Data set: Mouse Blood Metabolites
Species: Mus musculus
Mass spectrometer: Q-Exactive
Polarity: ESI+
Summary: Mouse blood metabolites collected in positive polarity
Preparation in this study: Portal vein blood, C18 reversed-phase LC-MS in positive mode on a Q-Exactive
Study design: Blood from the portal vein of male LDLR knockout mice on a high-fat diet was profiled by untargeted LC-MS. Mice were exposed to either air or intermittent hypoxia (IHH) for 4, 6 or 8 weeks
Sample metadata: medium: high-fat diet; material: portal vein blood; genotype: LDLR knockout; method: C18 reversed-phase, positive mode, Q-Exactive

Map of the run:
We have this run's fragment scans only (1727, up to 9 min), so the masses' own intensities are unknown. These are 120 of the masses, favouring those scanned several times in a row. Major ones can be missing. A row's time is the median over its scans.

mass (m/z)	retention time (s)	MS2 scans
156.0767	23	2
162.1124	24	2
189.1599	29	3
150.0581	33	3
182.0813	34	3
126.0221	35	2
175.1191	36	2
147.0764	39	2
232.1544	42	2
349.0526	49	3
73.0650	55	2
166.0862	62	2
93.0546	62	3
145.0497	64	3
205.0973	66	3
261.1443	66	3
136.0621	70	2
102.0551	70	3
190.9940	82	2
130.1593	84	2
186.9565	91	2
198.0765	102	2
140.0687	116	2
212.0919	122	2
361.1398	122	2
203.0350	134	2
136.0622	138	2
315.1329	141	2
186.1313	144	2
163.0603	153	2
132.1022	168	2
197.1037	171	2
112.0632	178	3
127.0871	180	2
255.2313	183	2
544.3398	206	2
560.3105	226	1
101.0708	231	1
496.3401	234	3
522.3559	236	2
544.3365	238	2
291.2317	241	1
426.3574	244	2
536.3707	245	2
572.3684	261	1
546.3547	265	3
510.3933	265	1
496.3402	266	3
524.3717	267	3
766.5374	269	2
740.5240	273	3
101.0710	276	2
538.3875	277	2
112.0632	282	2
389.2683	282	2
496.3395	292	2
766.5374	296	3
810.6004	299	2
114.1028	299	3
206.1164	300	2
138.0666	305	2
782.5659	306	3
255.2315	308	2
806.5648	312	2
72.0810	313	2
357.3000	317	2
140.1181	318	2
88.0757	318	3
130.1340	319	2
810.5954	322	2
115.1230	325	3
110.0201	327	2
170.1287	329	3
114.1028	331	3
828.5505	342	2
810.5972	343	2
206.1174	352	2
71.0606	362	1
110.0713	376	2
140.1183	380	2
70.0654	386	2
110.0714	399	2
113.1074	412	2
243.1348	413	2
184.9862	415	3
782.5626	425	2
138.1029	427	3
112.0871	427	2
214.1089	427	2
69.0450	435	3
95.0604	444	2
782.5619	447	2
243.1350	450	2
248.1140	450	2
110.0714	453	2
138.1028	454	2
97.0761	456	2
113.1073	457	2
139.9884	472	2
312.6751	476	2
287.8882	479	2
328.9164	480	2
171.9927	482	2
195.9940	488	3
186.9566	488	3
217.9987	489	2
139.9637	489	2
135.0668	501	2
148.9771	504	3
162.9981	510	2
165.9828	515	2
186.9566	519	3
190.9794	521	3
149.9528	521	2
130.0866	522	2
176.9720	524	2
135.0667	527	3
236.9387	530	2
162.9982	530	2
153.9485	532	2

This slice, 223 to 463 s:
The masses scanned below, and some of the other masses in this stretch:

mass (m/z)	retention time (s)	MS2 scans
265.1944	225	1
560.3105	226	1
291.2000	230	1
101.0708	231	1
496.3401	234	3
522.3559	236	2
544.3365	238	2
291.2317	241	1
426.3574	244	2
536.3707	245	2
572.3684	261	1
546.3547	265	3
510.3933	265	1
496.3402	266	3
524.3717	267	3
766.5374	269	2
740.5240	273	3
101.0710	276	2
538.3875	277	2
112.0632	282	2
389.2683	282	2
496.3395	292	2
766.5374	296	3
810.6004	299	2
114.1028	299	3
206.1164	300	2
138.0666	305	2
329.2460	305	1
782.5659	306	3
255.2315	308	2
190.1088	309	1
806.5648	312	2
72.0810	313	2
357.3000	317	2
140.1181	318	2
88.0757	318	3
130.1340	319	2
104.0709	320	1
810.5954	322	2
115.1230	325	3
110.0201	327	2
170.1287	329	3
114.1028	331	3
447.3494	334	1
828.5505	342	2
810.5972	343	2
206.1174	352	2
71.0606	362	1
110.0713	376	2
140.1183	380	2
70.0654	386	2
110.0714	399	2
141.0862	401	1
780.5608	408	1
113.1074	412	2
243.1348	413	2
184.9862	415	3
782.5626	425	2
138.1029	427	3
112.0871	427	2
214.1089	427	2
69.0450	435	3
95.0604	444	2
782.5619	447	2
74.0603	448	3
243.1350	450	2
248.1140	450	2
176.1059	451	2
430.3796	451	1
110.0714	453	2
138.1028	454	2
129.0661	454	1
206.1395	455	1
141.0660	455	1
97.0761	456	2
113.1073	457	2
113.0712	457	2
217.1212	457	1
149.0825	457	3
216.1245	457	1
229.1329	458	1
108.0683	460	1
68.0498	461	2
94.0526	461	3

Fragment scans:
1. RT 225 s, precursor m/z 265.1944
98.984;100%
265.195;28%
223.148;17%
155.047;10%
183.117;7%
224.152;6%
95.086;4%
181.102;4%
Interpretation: Best ion formula, uncertain: C20H25+. This scan alone may not settle the call. Some main peaks are unassigned, so the spectrum may be mixed.

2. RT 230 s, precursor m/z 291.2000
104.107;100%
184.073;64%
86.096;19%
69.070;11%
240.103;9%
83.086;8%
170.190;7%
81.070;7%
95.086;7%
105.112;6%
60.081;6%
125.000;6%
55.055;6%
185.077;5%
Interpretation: Low-mass fragments fit 104.107 C5H14NO+, 86.096 C5H12N+, 83.086 C6H11+, 81.070 C6H9+, 69.070 C5H9+, 60.081 C3H10N+, 55.055 C4H7+. Possible markers: 104.107 (choline).

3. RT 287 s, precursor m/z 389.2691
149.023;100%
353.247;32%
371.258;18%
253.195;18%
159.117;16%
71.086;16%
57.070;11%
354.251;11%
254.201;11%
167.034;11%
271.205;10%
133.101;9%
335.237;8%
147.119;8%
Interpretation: C24H37O4+; most likely C24H36O4 as [M+H]+. No structure assigned.
Possible structures for C24H36O4 [M+H]+ (probability): 3,12-Diketocholanic acid, CC(CCC(=O)O)C1CCC2C3CCC4CC(=O)CCC4(C)C3CC(=O)C12C 0.06; CC(=O)OC1CCC2(C)C(CC=C3C2CCC2(C)C3CCC2C(C)C(=O)O)C1 0.06; none of these 0.88
Peaks: m/z 57.070 C4H9+; m/z 71.086 C5H11+; m/z 133.101 C10H13+; m/z 149.023 C8H5O3+; m/z 159.117 C12H15+; m/z 167.034 C8H7O4+; m/z 253.195 C19H25+; m/z 271.205 C19H27O+; m/z 335.237 C24H31O+; m/z 353.247 C24H33O2+; m/z 371.258 C24H35O3+

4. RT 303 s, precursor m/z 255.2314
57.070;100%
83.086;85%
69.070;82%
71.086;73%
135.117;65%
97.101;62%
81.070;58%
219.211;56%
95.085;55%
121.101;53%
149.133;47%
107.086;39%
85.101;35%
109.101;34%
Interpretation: Composition C16H31O2+; not identified further. Likely class: Fatty Acyls.
Peaks: m/z 57.070 C4H9+; m/z 69.070 C5H9+; m/z 71.086 C5H11+; m/z 81.070 C6H9+; m/z 83.086 C6H11+; m/z 85.101 C6H13+; m/z 95.085 C7H11+; m/z 97.101 C7H13+; m/z 107.086 C8H11+; m/z 109.101 C8H13+; m/z 121.101 C9H13+; m/z 135.117 C10H15+; m/z 219.211 C16H27+

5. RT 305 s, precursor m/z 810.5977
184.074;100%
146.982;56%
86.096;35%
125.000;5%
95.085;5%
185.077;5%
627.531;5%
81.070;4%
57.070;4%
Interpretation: C46H85NO8P+; most likely C46H84NO8P as [M+H]+. No structure assigned. Likely class: Glycerophospholipids.
Peaks: m/z 57.070 C4H9+; m/z 81.070 C6H9+; m/z 86.096 C5H12N+; m/z 95.085 C7H11+; m/z 125.000 C2H6O4P+; m/z 184.074 C5H15NO4P+; m/z 627.531 C41H71O4+

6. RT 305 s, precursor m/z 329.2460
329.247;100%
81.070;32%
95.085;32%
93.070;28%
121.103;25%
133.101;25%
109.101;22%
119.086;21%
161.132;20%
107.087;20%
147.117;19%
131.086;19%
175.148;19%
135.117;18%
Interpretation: Composition C22H33O2+; not identified further.
Peaks: m/z 81.070 C6H9+; m/z 93.070 C7H9+; m/z 95.085 C7H11+; m/z 109.101 C8H13+; m/z 119.086 C9H11+; m/z 131.086 C10H11+; m/z 133.101 C10H13+; m/z 135.117 C10H15+; m/z 147.117 C11H15+; m/z 161.132 C12H17+; m/z 175.148 C13H19+; m/z 329.247 C22H33O2+ (precursor)

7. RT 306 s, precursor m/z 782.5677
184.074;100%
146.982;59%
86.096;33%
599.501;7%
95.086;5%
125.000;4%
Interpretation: Composition C42H82NNaO8P+; not identified further. Likely class: Glycerophospholipids.
Peaks: m/z 86.096 C5H12N+; m/z 95.086 C7H11+; m/z 146.982 C2H5NaO4P+

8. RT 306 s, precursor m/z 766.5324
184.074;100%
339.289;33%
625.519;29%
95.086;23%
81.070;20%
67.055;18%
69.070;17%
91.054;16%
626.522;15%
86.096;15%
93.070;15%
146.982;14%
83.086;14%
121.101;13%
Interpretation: Composition C43H77NO8P+; not identified further. Likely class: Glycerophospholipids.
Peaks: m/z 67.055 C5H7+; m/z 69.070 C5H9+; m/z 81.070 C6H9+; m/z 83.086 C6H11+; m/z 86.096 C5H12N+; m/z 91.054 C7H7+; m/z 93.070 C7H9+; m/z 95.086 C7H11+; m/z 121.101 C9H13+; m/z 184.074 C5H15NO4P+; m/z 339.289 C21H39O3+; m/z 625.519 C41H69O4+

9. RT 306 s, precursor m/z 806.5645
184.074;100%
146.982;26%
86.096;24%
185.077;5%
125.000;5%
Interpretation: Lipid PC 38:6 (C46H80NO8P, [M+H]+); chains and positions are not fixed.
Peaks: m/z 86.096 C5H12N+; m/z 125.000 C2H6O4P+; m/z 184.074 C5H15NO4P+

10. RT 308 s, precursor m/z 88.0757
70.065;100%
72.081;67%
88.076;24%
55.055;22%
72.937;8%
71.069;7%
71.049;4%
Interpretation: C4H10NO+; most likely C4H9NO as [M+H]+. No structure assigned.
Possible structures for C4H9NO [M+H]+ (probability): 4-Aminobutanal, NCCCC=O 0.13; none of these 0.87
Peaks: m/z 70.065 C4H8N+; m/z 71.049 C4H7O+; m/z 88.076 C4H10NO+ (precursor)

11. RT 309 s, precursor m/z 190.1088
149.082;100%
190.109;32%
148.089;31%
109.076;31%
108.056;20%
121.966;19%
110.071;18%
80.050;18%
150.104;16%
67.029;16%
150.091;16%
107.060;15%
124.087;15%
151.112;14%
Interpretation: Composition C9H12N5+; not identified further.
Peaks: m/z 67.029 C3H3N2+; m/z 80.050 C5H6N+; m/z 107.060 C6H7N2+; m/z 108.056 C5H6N3+; m/z 109.076 C6H9N2+; m/z 110.071 C5H8N3+; m/z 124.087 C6H10N3+; m/z 149.082 C7H9N4+; m/z 190.109 C9H12N5+ (precursor)

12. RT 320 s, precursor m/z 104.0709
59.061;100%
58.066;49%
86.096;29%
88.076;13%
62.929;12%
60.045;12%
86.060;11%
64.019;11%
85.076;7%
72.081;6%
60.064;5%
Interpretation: C4H10NO2+; most likely C4H9NO2 as [M+H]+. No structure assigned. Some main peaks are unassigned, so the spectrum may be mixed.

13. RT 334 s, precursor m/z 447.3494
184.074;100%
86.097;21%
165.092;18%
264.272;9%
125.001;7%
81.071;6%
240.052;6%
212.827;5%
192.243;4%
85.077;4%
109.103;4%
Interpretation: Low-mass fragments fit 86.097 C5H12N+, 81.071 C6H9+.

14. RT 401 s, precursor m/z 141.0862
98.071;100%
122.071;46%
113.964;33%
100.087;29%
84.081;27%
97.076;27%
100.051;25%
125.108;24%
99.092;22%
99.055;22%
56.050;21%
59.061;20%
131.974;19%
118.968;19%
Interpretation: Unknown.

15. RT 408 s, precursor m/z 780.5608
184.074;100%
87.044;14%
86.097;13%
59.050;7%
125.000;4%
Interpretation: Low-mass fragments fit 87.044 C4H7O2+, 86.097 C5H12N+, 59.050 C3H7O+.

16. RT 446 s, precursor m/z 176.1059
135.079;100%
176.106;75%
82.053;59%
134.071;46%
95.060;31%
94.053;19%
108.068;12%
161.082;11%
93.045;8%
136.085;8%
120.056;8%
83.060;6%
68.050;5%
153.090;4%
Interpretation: Best ion formula, uncertain: C11H14NO+. The call may need more than this one scan.

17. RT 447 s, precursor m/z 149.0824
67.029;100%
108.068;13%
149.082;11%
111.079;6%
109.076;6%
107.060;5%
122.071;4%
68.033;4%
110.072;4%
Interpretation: C7H9N4+; most likely C7H8N4 as [M+H]+. No structure assigned.
Possible structures for C7H8N4 [M+H]+ (probability): (2,6-dimethylpyrimidin-4-yl)cyanamide, Cc1cc(NC#N)nc(C)n1 0.40; (4,6-Dimethylpyrimidin-2-yl)cyanamide, Cc1cc(C)nc(NC#N)n1 0.14; 5,7-dimethyl-[1,2,4]triazolo[1,5-a]pyrimidine, Cc1cc(C)n2ncnc2n1 0.10; none of these 0.36
Peaks: m/z 67.029 C3H3N2+; m/z 107.060 C6H7N2+; m/z 108.068 C6H8N2+•; m/z 109.076 C6H9N2+; m/z 122.071 C6H8N3+; m/z 149.082 C7H9N4+ (precursor)

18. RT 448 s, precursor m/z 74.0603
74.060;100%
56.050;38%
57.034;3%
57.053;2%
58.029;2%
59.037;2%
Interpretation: C3H8NO+; most likely C3H7NO as [M+H]+. No structure assigned.
Possible structures for C3H7NO [M+H]+ (probability): Aminoacetone, CC(=O)CN 0.42; Acetone oxime, CC(C)=NO 0.06; N-Methylacetamide, CNC(C)=O 0.03; 3-Aminopropanal, NCCC=O 0.03; none of these 0.46
Peaks: m/z 56.050 C3H6N+; m/z 57.034 C3H5O+; m/z 58.029 C2H4NO+; m/z 74.060 C3H8NO+ (precursor)

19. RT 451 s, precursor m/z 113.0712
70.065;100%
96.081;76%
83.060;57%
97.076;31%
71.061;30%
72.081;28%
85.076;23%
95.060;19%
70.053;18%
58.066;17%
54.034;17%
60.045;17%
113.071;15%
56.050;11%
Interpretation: C5H9N2O+; most likely C5H8N2O as [M+H]+. No structure assigned.
Peaks: m/z 54.034 C3H4N+; m/z 56.050 C3H6N+; m/z 58.066 C3H8N+; m/z 60.045 C2H6NO+; m/z 70.065 C4H8N+; m/z 71.061 C3H7N2+; m/z 83.060 C4H7N2+; m/z 85.076 C4H9N2+; m/z 95.060 C5H7N2+; m/z 113.071 C5H9N2O+ (precursor)

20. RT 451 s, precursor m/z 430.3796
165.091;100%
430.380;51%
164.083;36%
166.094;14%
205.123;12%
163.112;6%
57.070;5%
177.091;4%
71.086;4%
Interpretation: Low-mass fragments fit 57.070 C4H9+. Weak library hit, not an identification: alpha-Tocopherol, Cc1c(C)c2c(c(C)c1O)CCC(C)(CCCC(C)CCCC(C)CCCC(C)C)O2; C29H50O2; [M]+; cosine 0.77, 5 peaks.

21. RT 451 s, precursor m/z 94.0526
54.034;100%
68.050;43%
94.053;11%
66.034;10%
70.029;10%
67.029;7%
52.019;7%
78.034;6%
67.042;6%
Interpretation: Low-mass fragments fit 78.034 C5H4N+, 67.029 C3H3N2+, 66.034 C4H4N+, 54.034 C3H4N+, 52.019 C3H2N+.

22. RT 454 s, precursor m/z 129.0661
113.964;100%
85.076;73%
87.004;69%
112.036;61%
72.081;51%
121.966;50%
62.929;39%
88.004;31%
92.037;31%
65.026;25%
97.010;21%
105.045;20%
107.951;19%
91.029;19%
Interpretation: Best ion formula, uncertain: C5H9N2O2+. Some main peaks are unassigned, so the spectrum may be mixed.

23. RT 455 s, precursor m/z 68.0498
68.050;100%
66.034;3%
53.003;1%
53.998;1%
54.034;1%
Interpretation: C4H6N+; most likely C4H5N as [M+H]+. No structure assigned.

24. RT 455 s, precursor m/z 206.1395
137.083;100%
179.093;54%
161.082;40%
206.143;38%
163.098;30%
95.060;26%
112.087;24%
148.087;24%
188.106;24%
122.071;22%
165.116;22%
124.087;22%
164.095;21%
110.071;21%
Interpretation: Best ion formula, uncertain: C10H16N5+.
Peaks: m/z 95.060 C5H7N2+; m/z 110.071 C5H8N3+; m/z 112.087 C5H10N3+; m/z 122.071 C6H8N3+; m/z 124.087 C6H10N3+; m/z 137.083 C6H9N4+; m/z 148.087 C8H10N3+; m/z 161.082 C8H9N4+; m/z 163.098 C8H11N4+; m/z 188.106 C10H12N4+•

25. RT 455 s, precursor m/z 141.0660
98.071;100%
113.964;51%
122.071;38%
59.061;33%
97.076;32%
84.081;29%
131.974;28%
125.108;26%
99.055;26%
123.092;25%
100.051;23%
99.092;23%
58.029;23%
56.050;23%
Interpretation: C6H9N2O2+; most likely C6H8N2O2 as [M+H]+. No structure assigned. Some main peaks are unassigned, so the spectrum may be mixed.

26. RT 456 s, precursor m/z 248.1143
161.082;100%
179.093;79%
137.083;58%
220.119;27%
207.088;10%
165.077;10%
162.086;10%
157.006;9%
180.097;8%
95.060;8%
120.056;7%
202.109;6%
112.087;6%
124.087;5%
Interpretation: Best ion formula, uncertain: C11H14N5O2+.
Peaks: m/z 95.060 C5H7N2+; m/z 112.087 C5H10N3+; m/z 120.056 C6H6N3+; m/z 124.087 C6H10N3+; m/z 137.083 C6H9N4+; m/z 161.082 C8H9N4+; m/z 165.077 C7H9N4O+; m/z 179.093 C8H11N4O+; m/z 202.109 C10H12N5+; m/z 207.088 C9H11N4O2+; m/z 220.119 C10H14N5O+

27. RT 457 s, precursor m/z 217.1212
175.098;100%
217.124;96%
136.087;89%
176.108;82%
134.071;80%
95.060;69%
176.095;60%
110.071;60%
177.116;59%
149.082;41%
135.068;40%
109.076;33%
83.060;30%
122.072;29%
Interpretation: Low-mass fragments fit 109.076 C6H9N2+, 95.060 C5H7N2+, 83.060 C4H7N2+.

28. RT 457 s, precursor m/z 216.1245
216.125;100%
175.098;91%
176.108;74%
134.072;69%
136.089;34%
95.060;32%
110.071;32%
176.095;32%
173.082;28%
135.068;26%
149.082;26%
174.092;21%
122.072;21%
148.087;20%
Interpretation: Composition C11H14N5+; not identified further. This scan alone may not settle the call.
Peaks: m/z 95.060 C5H7N2+; m/z 110.071 C5H8N3+; m/z 122.072 C6H8N3+; m/z 134.072 C7H8N3+; m/z 148.087 C8H10N3+; m/z 149.082 C7H9N4+; m/z 173.082 C9H9N4+; m/z 175.098 C9H11N4+; m/z 216.125 C11H14N5+ (precursor)

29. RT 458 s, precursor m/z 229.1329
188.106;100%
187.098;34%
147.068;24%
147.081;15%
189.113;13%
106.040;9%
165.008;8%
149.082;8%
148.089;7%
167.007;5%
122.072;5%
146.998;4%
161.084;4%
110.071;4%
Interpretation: Ranked ion formulas (unconfirmed): C14H17N2O+ 0.64. Top candidate: [M+H]+ of C14H16N2O. Assuming C14H17N2O+: assigned product ions: 188.106 C12H14NO+, 147.081 C10H11O+.

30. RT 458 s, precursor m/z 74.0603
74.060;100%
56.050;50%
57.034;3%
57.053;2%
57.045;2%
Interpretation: C3H8NO+; most likely C3H7NO as [M+H]+. No structure assigned.
Possible structures for C3H7NO [M+H]+ (probability): Aminoacetone, CC(=O)CN 0.42; Acetone oxime, CC(C)=NO 0.06; N-Methylacetamide, CNC(C)=O 0.03; 3-Aminopropanal, NCCC=O 0.03; none of these 0.46
Peaks: m/z 56.050 C3H6N+; m/z 57.034 C3H5O+; m/z 74.060 C3H8NO+ (precursor)

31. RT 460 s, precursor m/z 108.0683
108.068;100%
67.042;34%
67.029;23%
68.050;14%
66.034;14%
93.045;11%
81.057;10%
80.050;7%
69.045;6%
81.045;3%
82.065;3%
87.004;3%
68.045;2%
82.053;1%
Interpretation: Mass differences fit HCN to 81.057. Low-mass fragments fit 93.045 C5H5N2+, 81.045 C4H5N2+, 80.050 C5H6N+, 69.045 C3H5N2+, 68.050 C4H6N+, 67.029 C3H3N2+, 66.034 C4H4N+.

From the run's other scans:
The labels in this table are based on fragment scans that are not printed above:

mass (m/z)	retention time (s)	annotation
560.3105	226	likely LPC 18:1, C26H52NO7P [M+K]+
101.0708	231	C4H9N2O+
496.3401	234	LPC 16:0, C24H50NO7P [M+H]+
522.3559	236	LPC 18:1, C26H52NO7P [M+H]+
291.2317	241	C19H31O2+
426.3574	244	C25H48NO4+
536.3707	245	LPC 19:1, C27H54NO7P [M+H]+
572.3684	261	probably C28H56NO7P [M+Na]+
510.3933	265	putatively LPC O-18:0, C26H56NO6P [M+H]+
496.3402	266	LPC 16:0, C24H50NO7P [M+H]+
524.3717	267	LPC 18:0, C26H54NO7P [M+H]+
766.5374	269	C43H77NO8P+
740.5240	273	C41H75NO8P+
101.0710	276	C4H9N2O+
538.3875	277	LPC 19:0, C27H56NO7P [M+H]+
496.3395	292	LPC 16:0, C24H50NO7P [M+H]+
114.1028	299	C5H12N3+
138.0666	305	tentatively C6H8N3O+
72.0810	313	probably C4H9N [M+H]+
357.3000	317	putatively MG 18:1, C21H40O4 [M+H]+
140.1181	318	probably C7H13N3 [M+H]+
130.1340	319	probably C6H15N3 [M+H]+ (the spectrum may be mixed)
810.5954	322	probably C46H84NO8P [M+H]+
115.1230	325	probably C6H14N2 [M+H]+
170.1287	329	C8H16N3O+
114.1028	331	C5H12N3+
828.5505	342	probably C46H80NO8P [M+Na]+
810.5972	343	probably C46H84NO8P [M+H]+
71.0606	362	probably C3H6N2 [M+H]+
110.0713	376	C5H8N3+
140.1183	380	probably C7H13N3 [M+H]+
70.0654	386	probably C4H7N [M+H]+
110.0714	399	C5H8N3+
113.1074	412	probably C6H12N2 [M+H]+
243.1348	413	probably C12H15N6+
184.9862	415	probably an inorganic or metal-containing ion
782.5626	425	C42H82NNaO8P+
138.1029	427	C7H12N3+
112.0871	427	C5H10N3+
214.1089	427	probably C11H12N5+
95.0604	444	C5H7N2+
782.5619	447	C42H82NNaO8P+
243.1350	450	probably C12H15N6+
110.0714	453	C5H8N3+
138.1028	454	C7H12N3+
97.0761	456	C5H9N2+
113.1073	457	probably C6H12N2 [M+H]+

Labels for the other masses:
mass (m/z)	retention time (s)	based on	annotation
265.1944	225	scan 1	tentatively C20H25+ (the spectrum may be mixed)
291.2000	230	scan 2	unlabelled
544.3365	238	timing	probably [M+Na]+ of the molecule that gives 522.3559 (LPC 18:1)
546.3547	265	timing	probably [M+Na]+ of the molecule that gives 524.3717 (LPC 18:0)
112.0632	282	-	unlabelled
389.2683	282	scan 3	probably C24H36O4 [M+H]+
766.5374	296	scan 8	C43H77NO8P+
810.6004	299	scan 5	probably C46H84NO8P [M+H]+
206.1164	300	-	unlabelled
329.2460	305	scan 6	C22H33O2+
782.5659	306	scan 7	C42H82NNaO8P+
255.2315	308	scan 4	C16H31O2+
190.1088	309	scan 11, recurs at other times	C9H12N5+ (perhaps background, or a peak's tail)
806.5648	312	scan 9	PC 38:6, C46H80NO8P [M+H]+
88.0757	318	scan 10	probably C4H9NO [M+H]+
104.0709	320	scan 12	probably C4H9NO2 [M+H]+ (the spectrum may be mixed)
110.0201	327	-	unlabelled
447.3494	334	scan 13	unlabelled
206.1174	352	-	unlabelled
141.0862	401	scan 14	unlabelled
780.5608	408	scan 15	unlabelled
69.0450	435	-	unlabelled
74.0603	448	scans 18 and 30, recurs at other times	probably C3H7NO [M+H]+ (perhaps background, or a peak's tail)
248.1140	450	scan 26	tentatively C11H14N5O2+
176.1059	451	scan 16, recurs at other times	tentatively C11H14NO+ (perhaps background, or a peak's tail)
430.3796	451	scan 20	unlabelled
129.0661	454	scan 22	tentatively C5H9N2O2+ (the spectrum may be mixed)
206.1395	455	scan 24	tentatively C10H16N5+
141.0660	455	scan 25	probably C6H8N2O2 [M+H]+ (the spectrum may be mixed)
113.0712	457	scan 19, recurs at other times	probably C5H8N2O [M+H]+ (perhaps background, or a peak's tail)
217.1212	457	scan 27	unlabelled
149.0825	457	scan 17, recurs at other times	probably C7H8N4 [M+H]+ (perhaps background, or a peak's tail)
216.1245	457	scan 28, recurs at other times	probably C11H14N5+ (perhaps background, or a peak's tail)
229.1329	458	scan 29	unlabelled
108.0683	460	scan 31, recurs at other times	unlabelled (perhaps background, or a peak's tail)
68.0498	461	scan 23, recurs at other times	probably C4H5N [M+H]+ (perhaps background, or a peak's tail)
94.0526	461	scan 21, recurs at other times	unlabelled (perhaps background, or a peak's tail)

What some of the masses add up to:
- At 236 s, 2 masses probably come from one molecule, LPC 18:1 (C26H52NO7P): 522.3559 [M+H]+ and 544.3365 [M+Na]+.
- At 267 s, 2 masses probably come from one molecule, LPC 18:0 (C26H54NO7P): 524.3717 [M+H]+ and 546.3547 [M+Na]+.